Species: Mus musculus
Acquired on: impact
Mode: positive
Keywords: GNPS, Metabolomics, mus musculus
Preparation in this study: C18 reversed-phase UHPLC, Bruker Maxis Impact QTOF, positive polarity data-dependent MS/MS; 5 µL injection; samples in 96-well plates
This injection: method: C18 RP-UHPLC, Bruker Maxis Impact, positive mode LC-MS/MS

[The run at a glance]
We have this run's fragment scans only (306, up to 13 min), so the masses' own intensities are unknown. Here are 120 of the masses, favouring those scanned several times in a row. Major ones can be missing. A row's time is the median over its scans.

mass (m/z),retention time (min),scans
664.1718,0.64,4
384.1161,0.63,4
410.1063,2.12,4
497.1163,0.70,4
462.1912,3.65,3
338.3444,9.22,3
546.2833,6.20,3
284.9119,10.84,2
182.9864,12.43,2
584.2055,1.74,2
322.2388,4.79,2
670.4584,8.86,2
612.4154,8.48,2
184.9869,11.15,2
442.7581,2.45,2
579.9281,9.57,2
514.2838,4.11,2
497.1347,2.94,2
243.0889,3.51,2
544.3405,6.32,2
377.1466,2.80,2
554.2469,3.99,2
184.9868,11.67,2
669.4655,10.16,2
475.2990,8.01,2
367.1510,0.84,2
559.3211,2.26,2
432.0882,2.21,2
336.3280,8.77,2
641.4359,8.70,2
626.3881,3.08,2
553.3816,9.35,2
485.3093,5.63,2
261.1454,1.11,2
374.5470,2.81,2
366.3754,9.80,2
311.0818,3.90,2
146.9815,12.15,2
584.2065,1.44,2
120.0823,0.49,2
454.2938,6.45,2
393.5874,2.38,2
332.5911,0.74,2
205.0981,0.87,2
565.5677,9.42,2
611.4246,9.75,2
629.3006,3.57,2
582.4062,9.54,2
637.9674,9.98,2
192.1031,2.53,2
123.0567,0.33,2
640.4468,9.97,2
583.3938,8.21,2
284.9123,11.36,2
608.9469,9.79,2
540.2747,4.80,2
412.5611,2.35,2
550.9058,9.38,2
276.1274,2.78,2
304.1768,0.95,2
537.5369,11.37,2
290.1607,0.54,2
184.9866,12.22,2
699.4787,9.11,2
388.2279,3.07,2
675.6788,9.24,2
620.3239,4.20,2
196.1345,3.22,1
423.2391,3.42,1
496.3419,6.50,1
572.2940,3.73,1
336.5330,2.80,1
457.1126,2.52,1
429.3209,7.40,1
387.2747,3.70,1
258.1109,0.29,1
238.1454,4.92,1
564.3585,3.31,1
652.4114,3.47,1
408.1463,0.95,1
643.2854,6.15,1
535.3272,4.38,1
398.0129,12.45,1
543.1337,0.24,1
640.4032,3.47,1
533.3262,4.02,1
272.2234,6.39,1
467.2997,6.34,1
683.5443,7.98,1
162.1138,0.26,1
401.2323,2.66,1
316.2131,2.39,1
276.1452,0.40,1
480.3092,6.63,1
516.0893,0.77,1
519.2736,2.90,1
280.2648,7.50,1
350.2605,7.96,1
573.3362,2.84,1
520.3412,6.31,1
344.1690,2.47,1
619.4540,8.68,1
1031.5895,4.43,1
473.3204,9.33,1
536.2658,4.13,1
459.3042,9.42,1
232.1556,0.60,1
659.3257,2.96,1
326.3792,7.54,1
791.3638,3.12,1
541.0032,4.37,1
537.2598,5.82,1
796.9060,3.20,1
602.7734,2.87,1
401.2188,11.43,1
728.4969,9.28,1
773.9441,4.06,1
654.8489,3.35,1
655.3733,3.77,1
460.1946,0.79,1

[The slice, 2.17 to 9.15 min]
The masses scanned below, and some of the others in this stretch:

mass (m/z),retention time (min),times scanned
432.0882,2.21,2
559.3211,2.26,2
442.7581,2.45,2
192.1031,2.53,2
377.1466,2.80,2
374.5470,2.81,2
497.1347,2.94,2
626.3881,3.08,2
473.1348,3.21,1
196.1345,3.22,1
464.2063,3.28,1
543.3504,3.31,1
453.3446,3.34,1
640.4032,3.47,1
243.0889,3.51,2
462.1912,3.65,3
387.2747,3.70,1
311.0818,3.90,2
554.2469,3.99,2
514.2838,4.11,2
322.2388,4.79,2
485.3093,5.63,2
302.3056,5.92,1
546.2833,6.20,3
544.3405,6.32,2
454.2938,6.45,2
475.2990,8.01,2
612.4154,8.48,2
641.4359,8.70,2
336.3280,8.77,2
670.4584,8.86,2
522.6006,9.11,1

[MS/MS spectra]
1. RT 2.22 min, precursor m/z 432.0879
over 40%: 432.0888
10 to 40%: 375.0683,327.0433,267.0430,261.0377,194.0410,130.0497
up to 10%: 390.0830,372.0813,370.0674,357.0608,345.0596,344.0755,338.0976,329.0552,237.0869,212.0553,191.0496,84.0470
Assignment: Ion C14H23N3NaO7S2+, likely [M+Na]+ of C14H23N3O7S2; structure open.
Structure candidates for C14H23N3O7S2 [M+Na]+, most likely first: CCSSCC(NC(=O)CCC(NC(C)=O)C(=O)O)C(=O)NCC(=O)O (in silico) (0.20); none of these (0.80)

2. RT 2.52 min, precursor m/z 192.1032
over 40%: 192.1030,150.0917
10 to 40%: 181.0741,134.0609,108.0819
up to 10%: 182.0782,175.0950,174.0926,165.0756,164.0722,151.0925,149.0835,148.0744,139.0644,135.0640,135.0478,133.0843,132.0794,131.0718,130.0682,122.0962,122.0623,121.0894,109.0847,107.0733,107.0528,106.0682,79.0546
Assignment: Fragment formulas: 150.0917 C9H12NO+, 134.0609 C8H8NO+. Composition C11H14NO2+; not identified further.

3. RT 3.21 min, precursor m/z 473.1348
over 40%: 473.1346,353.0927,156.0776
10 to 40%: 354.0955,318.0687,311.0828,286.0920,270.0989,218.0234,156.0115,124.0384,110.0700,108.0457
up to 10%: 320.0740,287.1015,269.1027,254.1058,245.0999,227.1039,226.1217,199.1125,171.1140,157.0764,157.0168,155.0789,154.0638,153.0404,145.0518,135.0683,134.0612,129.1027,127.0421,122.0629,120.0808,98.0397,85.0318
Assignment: Ion C18H25N4O9S+, likely [M+H]+ of C18H24N4O9S; structure open. Likely class: Benzene and substituted derivatives.
Structure candidates for C18H24N4O9S [M+H]+, most likely first: COc1cc(NS(=O)(=O)c2ccc(NC3OC(CO)C(O)C(O)C3O)cc2)nc(OC)n1 (in silico) (0.19); none of these (0.81)

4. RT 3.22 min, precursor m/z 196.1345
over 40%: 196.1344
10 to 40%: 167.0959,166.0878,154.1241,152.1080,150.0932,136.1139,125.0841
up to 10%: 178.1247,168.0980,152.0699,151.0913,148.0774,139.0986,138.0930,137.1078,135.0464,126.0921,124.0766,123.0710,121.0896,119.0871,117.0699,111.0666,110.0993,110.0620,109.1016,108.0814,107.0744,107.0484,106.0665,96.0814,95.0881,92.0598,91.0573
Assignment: Assigned product ions: 166.0878 C9H12NO2+, 154.1241 C9H16NO+, 136.1139 C9H14N+. Composition C11H18NO2+; not identified further.

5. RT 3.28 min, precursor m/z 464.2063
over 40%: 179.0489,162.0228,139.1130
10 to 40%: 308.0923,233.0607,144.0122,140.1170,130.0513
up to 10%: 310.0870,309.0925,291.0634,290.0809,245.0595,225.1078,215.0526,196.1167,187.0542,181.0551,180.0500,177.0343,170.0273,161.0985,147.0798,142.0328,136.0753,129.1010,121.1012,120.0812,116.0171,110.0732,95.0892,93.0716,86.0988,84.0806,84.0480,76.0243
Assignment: Peaks explained: 308.0923 C10H18N3O6S+, 196.1167 C11H18NS+, 162.0228 C5H8NO3S+, 139.1130 C9H15O+, 130.0513 C5H8NO3+, 116.0171 C4H6NOS+. Level 3: C19H33N3O8S | [M+H]+ | 4-hydroxynonenal glutathione or isomer | CCCCCC(O)C(CC=O)SCC(NC(=O)CCC(N)C(=O)O)C(=O)NCC(=O)O. Compound class: Carboxylic acids and derivatives.

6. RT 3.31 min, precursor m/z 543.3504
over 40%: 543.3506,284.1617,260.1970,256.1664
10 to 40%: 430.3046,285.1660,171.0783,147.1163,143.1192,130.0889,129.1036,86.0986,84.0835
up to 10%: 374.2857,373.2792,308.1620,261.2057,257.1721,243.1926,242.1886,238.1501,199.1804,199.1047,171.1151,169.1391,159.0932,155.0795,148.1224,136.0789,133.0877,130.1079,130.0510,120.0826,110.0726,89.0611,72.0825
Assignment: Peaks explained: 284.1617 C13H22N3O4+, 256.1664 C12H22N3O3+, 129.1036 C6H13N2O+. Ion C25H47N6O7+, likely [M+H]+ of C25H46N6O7; structure open. Likely class: Polypeptides.

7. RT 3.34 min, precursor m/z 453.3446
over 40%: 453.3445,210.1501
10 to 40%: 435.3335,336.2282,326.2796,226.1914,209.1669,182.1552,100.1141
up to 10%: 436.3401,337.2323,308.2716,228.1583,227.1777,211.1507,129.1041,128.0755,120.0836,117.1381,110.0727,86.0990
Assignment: Assigned ions: 435.3335 C24H43N4O3+, 210.1501 C12H20NO2+, 209.1669 C12H21N2O+. Composition C24H45N4O4+; not identified further.

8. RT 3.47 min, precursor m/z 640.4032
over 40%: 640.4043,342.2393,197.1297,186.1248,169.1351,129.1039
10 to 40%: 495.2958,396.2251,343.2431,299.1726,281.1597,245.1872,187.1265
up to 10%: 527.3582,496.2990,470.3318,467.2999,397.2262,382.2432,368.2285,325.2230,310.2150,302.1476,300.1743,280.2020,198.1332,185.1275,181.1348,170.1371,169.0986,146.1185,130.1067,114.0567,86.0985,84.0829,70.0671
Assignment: Fragment formulas: 197.1297 C10H17N2O2+, 186.1248 C8H16N3O2+, 129.1039 C6H13N2O+. Ion C30H54N7O8+, likely [M+H]+ of C30H53N7O8; structure open. Likely class: Polypeptides.

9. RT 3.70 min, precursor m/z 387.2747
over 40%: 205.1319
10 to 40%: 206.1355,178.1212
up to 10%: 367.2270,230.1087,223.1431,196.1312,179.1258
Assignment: Composition C20H36N4NaO2+; not identified further.

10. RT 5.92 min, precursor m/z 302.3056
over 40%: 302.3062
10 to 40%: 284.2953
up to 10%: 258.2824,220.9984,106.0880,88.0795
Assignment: Ion C18H40NO2+, likely [M+H]+ of C18H39NO2; structure open.
Structure candidates for C18H39NO2 [M+H]+, most likely first: 2,2'-(Tetradecylimino)diethanol, CCCCCCCCCCCCCCN(CCO)CCO (0.35); none of these (0.65)

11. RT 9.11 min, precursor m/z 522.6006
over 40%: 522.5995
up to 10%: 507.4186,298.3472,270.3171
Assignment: Composition C36H76N+; not identified further. Likely class: Organonitrogen compounds.

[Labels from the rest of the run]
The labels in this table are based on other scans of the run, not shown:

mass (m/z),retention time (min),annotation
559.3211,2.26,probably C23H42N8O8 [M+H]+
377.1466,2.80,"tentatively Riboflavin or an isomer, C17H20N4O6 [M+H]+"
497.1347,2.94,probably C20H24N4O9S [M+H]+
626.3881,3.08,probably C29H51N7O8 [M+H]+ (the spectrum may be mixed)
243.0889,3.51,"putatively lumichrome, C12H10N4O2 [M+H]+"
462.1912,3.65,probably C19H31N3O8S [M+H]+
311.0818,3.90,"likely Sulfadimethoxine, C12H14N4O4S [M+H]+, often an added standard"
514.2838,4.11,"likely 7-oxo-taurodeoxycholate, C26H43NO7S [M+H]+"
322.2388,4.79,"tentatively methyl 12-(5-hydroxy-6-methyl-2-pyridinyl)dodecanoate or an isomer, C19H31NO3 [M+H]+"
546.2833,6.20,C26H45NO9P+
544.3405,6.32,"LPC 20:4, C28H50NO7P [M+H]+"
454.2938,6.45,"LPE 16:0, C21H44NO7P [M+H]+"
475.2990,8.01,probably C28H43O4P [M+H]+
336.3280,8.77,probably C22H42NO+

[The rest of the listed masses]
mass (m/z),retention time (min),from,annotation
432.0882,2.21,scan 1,probably C14H23N3O7S2 [M+Na]+
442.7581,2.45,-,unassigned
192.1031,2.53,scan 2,C11H14NO2+
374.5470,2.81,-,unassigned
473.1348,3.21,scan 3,probably C18H24N4O9S [M+H]+
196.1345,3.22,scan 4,C11H18NO2+
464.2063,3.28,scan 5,"tentatively 4-hydroxynonenal glutathione or an isomer, C19H33N3O8S [M+H]+"
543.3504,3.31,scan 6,probably C25H46N6O7 [M+H]+
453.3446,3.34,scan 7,C24H45N4O4+
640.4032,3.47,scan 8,probably C30H53N7O8 [M+H]+
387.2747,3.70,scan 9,C20H36N4NaO2+
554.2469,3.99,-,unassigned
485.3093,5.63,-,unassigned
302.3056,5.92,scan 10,probably C18H39NO2 [M+H]+
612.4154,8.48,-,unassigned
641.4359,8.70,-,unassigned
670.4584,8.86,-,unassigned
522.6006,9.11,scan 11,C36H76N+